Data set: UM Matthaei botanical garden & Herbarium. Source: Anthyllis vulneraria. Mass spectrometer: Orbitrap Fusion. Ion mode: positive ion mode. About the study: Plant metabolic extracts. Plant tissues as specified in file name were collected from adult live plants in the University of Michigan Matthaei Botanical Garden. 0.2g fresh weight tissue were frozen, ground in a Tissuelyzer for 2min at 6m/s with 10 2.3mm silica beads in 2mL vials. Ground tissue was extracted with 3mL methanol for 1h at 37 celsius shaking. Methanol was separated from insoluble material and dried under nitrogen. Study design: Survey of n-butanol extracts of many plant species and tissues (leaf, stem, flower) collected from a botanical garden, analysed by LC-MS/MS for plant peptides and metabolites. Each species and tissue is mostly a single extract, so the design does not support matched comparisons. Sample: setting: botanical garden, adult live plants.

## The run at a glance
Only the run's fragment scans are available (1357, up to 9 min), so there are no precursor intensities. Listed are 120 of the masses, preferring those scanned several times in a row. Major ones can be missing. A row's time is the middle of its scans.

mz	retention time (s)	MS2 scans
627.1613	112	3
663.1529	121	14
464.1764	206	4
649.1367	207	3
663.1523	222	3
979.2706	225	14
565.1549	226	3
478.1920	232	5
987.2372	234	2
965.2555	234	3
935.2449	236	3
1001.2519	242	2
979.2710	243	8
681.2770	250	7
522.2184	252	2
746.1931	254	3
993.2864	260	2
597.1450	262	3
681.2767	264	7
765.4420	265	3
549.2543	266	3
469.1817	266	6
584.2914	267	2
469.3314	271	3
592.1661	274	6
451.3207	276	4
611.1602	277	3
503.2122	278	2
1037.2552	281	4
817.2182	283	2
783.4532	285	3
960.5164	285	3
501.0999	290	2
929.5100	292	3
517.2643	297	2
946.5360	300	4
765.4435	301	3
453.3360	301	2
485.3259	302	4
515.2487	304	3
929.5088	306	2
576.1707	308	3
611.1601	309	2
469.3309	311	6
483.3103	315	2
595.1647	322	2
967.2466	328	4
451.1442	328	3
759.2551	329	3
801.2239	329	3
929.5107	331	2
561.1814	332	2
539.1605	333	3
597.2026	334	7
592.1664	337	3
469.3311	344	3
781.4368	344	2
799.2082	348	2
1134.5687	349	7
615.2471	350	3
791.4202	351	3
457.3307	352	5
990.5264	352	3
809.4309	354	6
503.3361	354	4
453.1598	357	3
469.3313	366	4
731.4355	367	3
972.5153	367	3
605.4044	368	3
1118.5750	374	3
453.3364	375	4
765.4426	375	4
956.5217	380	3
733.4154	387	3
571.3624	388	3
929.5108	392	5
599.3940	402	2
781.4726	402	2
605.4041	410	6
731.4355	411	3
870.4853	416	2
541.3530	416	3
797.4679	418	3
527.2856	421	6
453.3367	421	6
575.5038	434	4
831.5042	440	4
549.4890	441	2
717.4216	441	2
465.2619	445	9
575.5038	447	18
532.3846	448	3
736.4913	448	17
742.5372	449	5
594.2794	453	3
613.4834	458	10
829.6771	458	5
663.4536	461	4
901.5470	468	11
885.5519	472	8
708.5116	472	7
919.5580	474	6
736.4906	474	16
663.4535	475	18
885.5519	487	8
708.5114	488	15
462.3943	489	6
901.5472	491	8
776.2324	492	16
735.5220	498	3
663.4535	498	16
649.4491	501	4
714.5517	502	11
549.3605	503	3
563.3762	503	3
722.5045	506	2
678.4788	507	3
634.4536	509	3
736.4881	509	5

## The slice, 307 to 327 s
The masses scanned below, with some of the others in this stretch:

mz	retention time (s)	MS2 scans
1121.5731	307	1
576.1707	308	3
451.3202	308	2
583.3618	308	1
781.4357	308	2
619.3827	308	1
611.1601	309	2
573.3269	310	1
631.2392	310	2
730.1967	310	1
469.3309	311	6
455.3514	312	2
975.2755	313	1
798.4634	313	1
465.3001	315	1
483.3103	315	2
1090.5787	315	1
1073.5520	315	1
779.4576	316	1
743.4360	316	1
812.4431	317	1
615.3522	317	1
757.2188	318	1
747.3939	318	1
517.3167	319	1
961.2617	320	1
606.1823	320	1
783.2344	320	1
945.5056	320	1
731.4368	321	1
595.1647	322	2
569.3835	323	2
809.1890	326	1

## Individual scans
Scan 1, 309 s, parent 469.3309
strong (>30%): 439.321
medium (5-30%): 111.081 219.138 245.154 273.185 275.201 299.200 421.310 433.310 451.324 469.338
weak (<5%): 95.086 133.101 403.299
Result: The ion is C30H45O4+. (p = 1.00). Likely class: Prenol lipids.
Peaks: 95.086 = C7H11+; 111.081 = C7H11O+; 133.101 = C10H13+; 219.138 = C14H19O2+; 245.154 = C16H21O2+; 273.185 = C18H25O2+; 275.201 = C18H27O2+; 299.200 = C20H27O2+; 403.299 = C29H39O+; 421.310 = C29H41O2+; 433.310 = C30H41O2+; 439.321 = C29H43O3+; 451.324 = C30H43O3+; 469.338 = precursor

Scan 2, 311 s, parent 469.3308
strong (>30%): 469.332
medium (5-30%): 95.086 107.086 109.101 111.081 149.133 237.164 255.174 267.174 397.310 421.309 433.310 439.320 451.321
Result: The ion is C30H45O4+. (p = 1.00).
Peaks: 95.086 = C7H11+; 107.086 = C8H11+; 109.101 = C8H13+; 111.081 = C7H11O+; 149.133 = C11H17+; 237.164 = C18H21+; 255.174 = C18H23O+; 267.174 = C19H23O+; 397.310 = C27H41O2+; 421.309 = C29H41O2+; 433.310 = C30H41O2+; 439.320 = C29H43O3+; 451.321 = C30H43O3+; 469.332 = precursor

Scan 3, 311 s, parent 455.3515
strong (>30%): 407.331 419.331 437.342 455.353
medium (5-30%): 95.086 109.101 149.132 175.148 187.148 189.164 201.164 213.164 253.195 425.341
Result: The ion is C30H47O3+. (p = 1.00). Likely class: Prenol lipids. Possibly formed in the source.
Peaks: 95.086 = C7H11+; 109.101 = C8H13+; 149.132 = C11H17+; 175.148 = C13H19+; 187.148 = C14H19+; 189.164 = C14H21+; 201.164 = C15H21+; 213.164 = C16H21+; 253.195 = C19H25+; 407.331 = C29H43O+; 419.331 = C30H43O+; 425.341 = C29H45O2+; 437.342 = C30H45O2+; 455.353 = precursor

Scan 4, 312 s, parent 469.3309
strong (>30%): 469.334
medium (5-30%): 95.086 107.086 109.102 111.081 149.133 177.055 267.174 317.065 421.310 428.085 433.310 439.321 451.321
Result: The ion is C30H45O4+. (p = 1.00).
Peaks: 95.086 = C7H11+; 107.086 = C8H11+; 109.102 = C8H13+; 111.081 = C7H11O+; 149.133 = C11H17+; 177.055 = C10H9O3+; 267.174 = C19H23O+; 421.310 = C29H41O2+; 433.310 = C30H41O2+; 439.321 = C29H43O3+; 451.321 = C30H43O3+; 469.334 = precursor

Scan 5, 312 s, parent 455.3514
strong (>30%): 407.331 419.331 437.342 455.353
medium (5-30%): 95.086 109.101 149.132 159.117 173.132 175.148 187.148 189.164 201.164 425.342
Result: Level 3: related to the [M+H]+ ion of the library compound, C=C(C)C1CCC2(C(=O)O)CCC3(C)C(CCC4C5(C)CCC(=O)C(C)(C)C5C(O)CC43C)C12, with -O (-15.9949 Da). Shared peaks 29, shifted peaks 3. That gives C30H46O3 ([M+H]+). The link is tentative.
Peaks: 95.086 = C7H11+; 109.101 = C8H13+; 149.132 = C11H17+; 159.117 = C12H15+; 173.132 = C13H17+; 175.148 = C13H19+; 187.148 = C14H19+; 189.164 = C14H21+; 201.164 = C15H21+; 407.331 = C29H43O+; 419.331 = C30H43O+; 437.342 = C30H45O2+; 455.353 = precursor

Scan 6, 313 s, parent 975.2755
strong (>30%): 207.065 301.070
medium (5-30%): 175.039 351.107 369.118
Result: Tentative composition C45H51O24+. (p = 0.73).
Peaks: 175.039 = C10H7O3+; 207.065 = C11H11O4+; 301.070 = C16H13O6+; 351.107 = C17H19O8+; 369.118 = C17H21O9+

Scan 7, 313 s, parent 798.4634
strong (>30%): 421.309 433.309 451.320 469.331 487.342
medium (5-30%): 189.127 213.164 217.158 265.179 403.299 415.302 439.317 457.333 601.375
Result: Likely formula C41H64O14 ([M+NH4]+, ion C41H68NO14+). (p = 0.98).
Peaks: 189.127 = C13H17O+; 213.164 = C16H21+; 265.179 = C16H25O3+; 403.299 = C29H39O+; 415.302 = C30H39O+; 421.309 = C29H41O2+; 433.309 = C30H41O2+; 451.320 = C30H43O3+; 457.333 = C29H45O4+; 469.331 = C30H45O4+; 487.342 = C30H47O5+; 601.375 = C35H53O8+

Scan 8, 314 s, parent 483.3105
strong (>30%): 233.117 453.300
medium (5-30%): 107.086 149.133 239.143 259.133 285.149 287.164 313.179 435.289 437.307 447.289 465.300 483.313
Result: The ion is C30H43O5+. (p = 1.00).
Peaks: 107.086 = C8H11+; 149.133 = C11H17+; 233.117 = C14H17O3+; 239.143 = C17H19O+; 259.133 = C16H19O3+; 285.149 = C18H21O3+; 287.164 = C18H23O3+; 313.179 = C20H25O3+; 435.289 = C29H39O3+; 437.307 = C29H41O3+; 447.289 = C30H39O3+; 453.300 = C29H41O4+; 465.300 = C30H41O4+; 483.313 = precursor

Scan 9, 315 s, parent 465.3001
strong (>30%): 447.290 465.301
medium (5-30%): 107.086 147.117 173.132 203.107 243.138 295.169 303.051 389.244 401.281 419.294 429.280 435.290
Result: The ion is C30H41O4+. (p = 0.95).
Peaks: 107.086 = C8H11+; 147.117 = C11H15+; 173.132 = C13H17+; 203.107 = C13H15O2+; 243.138 = C16H19O2+; 295.169 = C20H23O2+; 419.294 = C29H39O2+; 429.280 = C30H37O2+; 435.290 = C29H39O3+; 447.290 = C30H39O3+; 465.301 = precursor

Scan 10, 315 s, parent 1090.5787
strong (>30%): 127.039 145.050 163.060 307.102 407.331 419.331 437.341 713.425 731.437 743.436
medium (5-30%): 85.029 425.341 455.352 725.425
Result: Likely formula C53H84O22 ([M+NH4]+, ion C53H88NO22+). (p = 0.98).
Peaks: 85.029 = C4H5O2+; 127.039 = C6H7O3+; 163.060 = C6H11O5+; 307.102 = C12H19O9+; 407.331 = C29H43O+; 419.331 = C30H43O+; 425.341 = C29H45O2+; 437.341 = C30H45O2+; 455.352 = C30H47O3+; 713.425 = C41H61O10+; 731.437 = C41H63O11+; 743.436 = C42H63O11+

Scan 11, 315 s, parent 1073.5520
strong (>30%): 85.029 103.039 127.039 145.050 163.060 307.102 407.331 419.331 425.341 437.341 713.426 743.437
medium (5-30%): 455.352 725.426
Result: Comes out with scan 10, and together they fit one molecule, C53H84O22, as [M+NH4]+ there and [M+H]+ here. That would make the ion C53H85O22+.
Peaks: 85.029 = C4H5O2+; 103.039 = C4H7O3+; 127.039 = C6H7O3+; 163.060 = C6H11O5+; 307.102 = C12H19O9+; 407.331 = C29H43O+; 419.331 = C30H43O+; 425.341 = C29H45O2+; 437.341 = C30H45O2+; 455.352 = C30H47O3+; 713.426 = C41H61O10+; 725.426 = C42H61O10+; 743.437 = C42H63O11+

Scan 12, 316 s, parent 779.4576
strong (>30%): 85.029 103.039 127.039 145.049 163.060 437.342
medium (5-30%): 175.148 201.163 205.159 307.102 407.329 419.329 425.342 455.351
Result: Tentative composition C42H67O13+. (p = 0.79).
Peaks: 85.029 = C4H5O2+; 103.039 = C4H7O3+; 127.039 = C6H7O3+; 163.060 = C6H11O5+; 175.148 = C13H19+; 201.163 = C15H21+; 205.159 = C14H21O+; 307.102 = C12H19O9+; 425.342 = C29H45O2+; 437.342 = C30H45O2+; 455.351 = C30H47O3+

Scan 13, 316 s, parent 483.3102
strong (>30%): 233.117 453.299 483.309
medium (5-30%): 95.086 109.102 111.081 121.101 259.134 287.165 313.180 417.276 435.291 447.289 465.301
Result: The ion is C30H43O5+. (p = 1.00).
Peaks: 95.086 = C7H11+; 109.102 = C8H13+; 111.081 = C7H11O+; 121.101 = C9H13+; 233.117 = C14H17O3+; 259.134 = C16H19O3+; 287.165 = C18H23O3+; 313.180 = C20H25O3+; 435.291 = C29H39O3+; 447.289 = C30H39O3+; 453.299 = C29H41O4+; 465.301 = C30H41O4+; 483.309 = precursor

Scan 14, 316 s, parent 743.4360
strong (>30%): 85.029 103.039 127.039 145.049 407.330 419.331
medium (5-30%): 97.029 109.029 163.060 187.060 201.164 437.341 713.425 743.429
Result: Tentative composition C42H63O11+. (p = 0.84).
Peaks: 85.029 = C4H5O2+; 97.029 = C5H5O2+; 103.039 = C4H7O3+; 109.029 = C6H5O2+; 127.039 = C6H7O3+; 163.060 = C6H11O5+; 187.060 = C8H11O5+; 201.164 = C15H21+; 407.330 = C29H43O+; 419.331 = C30H43O+; 437.341 = C30H45O2+; 713.425 = C41H61O10+

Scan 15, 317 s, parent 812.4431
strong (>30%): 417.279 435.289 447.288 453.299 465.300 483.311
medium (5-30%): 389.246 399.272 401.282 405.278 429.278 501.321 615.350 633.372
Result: The ion is C41H66NO15+. (p = 0.99).
Peaks: 405.278 = C28H37O2+; 417.279 = C29H37O2+; 429.278 = C30H37O2+; 435.289 = C29H39O3+; 453.299 = C29H41O4+; 465.300 = C30H41O4+; 483.311 = C30H43O5+; 501.321 = C30H45O6+; 633.372 = C28H57O15+

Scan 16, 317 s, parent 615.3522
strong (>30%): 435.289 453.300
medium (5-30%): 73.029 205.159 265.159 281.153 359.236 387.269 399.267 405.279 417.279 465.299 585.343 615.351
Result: Likely formula C35H50O9 ([M+H]+, ion C35H51O9+). (p = 0.82).
Peaks: 73.029 = C3H5O2+; 205.159 = C14H21O+; 265.159 = C19H21O+; 281.153 = C19H21O2+; 359.236 = C26H31O+; 387.269 = C28H35O+; 405.279 = C28H37O2+; 417.279 = C29H37O2+; 435.289 = C29H39O3+; 453.300 = C29H41O4+; 465.299 = C30H41O4+; 585.343 = C34H49O8+; 615.351 = precursor

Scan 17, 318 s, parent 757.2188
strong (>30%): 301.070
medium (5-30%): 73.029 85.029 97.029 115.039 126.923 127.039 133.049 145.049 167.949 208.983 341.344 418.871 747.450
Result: The ion is C33H41O20+. (p = 1.00). Likely class: Flavonoids.
Peaks: 73.029 = C3H5O2+; 85.029 = C4H5O2+; 97.029 = C5H5O2+; 115.039 = C5H7O3+; 127.039 = C6H7O3+; 133.049 = C5H9O4+; 301.070 = C16H13O6+

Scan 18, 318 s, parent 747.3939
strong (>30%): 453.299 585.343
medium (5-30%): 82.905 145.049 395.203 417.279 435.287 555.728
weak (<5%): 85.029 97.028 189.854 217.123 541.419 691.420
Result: Likely formula C40H58O13 ([M+H]+, ion C40H59O13+). (p = 0.85). Likely class: Steroids and steroid derivatives. This scan alone may not settle the call.
Peaks: 85.029 = C4H5O2+; 97.028 = C5H5O2+; 217.123 = C14H17O2+; 395.203 = C28H27O2+; 417.279 = C29H37O2+; 453.299 = C29H41O4+; 585.343 = C34H49O8+

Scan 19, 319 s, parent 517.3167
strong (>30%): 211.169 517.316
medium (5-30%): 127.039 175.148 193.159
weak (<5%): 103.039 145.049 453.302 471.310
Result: Tentative composition C30H45O7+. (p = 0.81).
Peaks: 127.039 = C6H7O3+; 175.148 = C13H19+; 193.159 = C13H21O+; 211.169 = C13H23O2+; 517.316 = precursor

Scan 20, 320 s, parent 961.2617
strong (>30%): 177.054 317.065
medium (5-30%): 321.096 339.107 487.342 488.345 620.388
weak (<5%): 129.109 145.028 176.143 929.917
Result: Tentative composition C44H49O24+. (p = 0.83).
Peaks: 145.028 = C9H5O2+; 177.054 = C10H9O3+; 317.065 = C16H13O7+; 339.107 = C16H19O8+

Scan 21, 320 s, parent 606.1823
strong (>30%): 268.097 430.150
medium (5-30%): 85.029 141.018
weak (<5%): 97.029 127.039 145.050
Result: The ion is C28H32NO14+. (p = 0.90).
Peaks: 85.029 = C4H5O2+; 141.018 = C6H5O4+; 268.097 = C16H14NO3+; 430.150 = C22H24NO8+

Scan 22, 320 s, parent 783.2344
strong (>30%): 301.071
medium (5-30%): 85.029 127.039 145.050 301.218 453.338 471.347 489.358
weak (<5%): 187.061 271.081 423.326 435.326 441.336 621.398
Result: Tentative composition C35H43O20+. (p = 0.81). Likely class: Flavonoids.
Peaks: 85.029 = C4H5O2+; 127.039 = C6H7O3+; 301.071 = C16H13O6+; 301.218 = C20H29O2+

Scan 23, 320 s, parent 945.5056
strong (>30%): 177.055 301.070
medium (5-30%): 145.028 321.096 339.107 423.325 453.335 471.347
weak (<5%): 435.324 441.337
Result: [M+H]+ of C47H76O19; a weak lead is CC1(C)CCC2(C(=O)OC3OC(COC4OCC(O)C(O)C4O)C(O)C(O)C3OC3OC(CO)C(O)C(O)C3O)CCC3(C)C(=CCC4C5(C)CC(O)C(O)C(C)(CO)C5CCC43C)C2C1 or something close to it. (p = 0.51). Likely class: Prenol lipids. This scan alone may not settle the call.
Peaks: 145.028 = C9H5O2+; 177.055 = C10H9O3+; 301.070 = C16H13O6+; 321.096 = C16H17O7+; 339.107 = C16H19O8+; 423.325 = C29H43O2+; 453.335 = C30H45O3+; 471.347 = C30H47O4+

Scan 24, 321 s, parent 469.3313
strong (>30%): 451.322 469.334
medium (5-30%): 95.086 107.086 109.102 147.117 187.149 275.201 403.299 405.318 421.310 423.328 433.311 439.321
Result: The ion is C30H45O4+. (p = 1.00).
Peaks: 95.086 = C7H11+; 107.086 = C8H11+; 109.102 = C8H13+; 147.117 = C11H15+; 187.149 = C14H19+; 275.201 = C18H27O2+; 403.299 = C29H39O+; 405.318 = C29H41O+; 421.310 = C29H41O2+; 423.328 = C29H43O2+; 433.311 = C30H41O2+; 439.321 = C29H43O3+; 451.322 = C30H43O3+; 469.334 = precursor

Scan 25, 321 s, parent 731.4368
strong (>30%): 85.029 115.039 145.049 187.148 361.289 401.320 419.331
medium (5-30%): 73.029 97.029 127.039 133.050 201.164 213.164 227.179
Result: The ion is C41H63O11+. (p = 0.95).
Peaks: 73.029 = C3H5O2+; 85.029 = C4H5O2+; 97.029 = C5H5O2+; 115.039 = C5H7O3+; 127.039 = C6H7O3+; 133.050 = C5H9O4+; 187.148 = C14H19+; 201.164 = C15H21+; 213.164 = C16H21+; 227.179 = C17H23+; 361.289 = C27H37+; 401.320 = C30H41+; 419.331 = C30H43O+

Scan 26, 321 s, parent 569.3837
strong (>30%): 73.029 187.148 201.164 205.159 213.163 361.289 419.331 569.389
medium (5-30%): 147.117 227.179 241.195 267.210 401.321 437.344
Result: The ion is C35H53O6+. (p = 1.00). Likely class: Prenol lipids.
Peaks: 73.029 = C3H5O2+; 147.117 = C11H15+; 187.148 = C14H19+; 201.164 = C15H21+; 205.159 = C14H21O+; 213.163 = C16H21+; 227.179 = C17H23+; 241.195 = C18H25+; 267.210 = C20H27+; 361.289 = C27H37+; 401.321 = C30H41+; 419.331 = C30H43O+; 437.344 = C30H45O2+; 569.389 = precursor

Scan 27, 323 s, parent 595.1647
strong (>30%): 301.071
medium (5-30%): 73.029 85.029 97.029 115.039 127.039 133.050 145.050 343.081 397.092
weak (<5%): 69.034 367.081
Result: The ion is C27H31O15+. (p = 1.00). Likely class: Flavonoids.
Peaks: 73.029 = C3H5O2+; 85.029 = C4H5O2+; 97.029 = C5H5O2+; 115.039 = C5H7O3+; 127.039 = C6H7O3+; 133.050 = C5H9O4+; 301.071 = C16H13O6+; 343.081 = C18H15O7+; 367.081 = C20H15O7+; 397.092 = C21H17O8+

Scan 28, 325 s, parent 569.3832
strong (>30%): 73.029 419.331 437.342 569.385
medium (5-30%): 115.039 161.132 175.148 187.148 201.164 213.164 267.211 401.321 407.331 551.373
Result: The ion is C35H53O6+. (p = 1.00). Likely class: Prenol lipids.
Peaks: 73.029 = C3H5O2+; 115.039 = C5H7O3+; 161.132 = C12H17+; 175.148 = C13H19+; 187.148 = C14H19+; 201.164 = C15H21+; 213.164 = C16H21+; 267.211 = C20H27+; 401.321 = C30H41+; 407.331 = C29H43O+; 419.331 = C30H43O+; 437.342 = C30H45O2+; 551.373 = C35H51O5+; 569.385 = precursor

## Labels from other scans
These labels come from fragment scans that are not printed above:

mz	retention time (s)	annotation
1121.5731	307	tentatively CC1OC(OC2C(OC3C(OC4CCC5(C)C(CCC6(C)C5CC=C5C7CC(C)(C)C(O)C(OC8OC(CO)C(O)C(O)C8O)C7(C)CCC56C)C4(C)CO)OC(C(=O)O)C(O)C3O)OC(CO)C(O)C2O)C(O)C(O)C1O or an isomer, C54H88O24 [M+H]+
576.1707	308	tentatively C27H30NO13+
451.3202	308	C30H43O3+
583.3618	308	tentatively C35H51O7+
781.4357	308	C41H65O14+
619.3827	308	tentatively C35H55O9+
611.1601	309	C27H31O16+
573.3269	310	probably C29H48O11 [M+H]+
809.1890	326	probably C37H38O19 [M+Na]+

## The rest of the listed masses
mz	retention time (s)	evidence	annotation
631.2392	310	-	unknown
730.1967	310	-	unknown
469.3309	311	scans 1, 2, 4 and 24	C30H45O4+
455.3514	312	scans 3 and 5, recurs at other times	probably C30H46O3 [M+H]+ (perhaps background, or a peak's tail)
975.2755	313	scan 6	tentatively C45H51O24+
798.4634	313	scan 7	probably C41H64O14 [M+NH4]+
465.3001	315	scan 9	C30H41O4+
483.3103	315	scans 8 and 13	C30H43O5+
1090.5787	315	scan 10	probably C53H84O22 [M+NH4]+
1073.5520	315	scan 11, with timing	probably [M+H]+ of the molecule that gives 1090.5787 (C53H84O22)
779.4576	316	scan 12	tentatively C42H67O13+
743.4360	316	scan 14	tentatively C42H63O11+
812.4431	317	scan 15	C41H66NO15+
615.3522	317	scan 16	probably C35H50O9 [M+H]+
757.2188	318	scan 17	C33H41O20+
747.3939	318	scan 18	probably C40H58O13 [M+H]+
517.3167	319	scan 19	tentatively C30H45O7+
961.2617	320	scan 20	tentatively C44H49O24+
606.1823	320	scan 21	C28H32NO14+
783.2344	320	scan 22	tentatively C35H43O20+
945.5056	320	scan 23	tentatively CC1(C)CCC2(C(=O)OC3OC(COC4OCC(O)C(O)C4O)C(O)C(O)C3OC3OC(CO)C(O)C(O)C3O)CCC3(C)C(=CCC4C5(C)CC(O)C(O)C(C)(CO)C5CCC43C)C2C1 or an isomer, C47H76O19 [M+H]+
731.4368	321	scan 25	C41H63O11+
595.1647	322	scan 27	C27H31O15+
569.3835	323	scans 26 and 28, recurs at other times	C35H53O6+ (perhaps background, or a peak's tail)

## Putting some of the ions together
- At 315 s, 2 masses probably come from one molecule, C53H84O22: 1090.5787 [M+NH4]+ and 1073.5520 [M+H]+.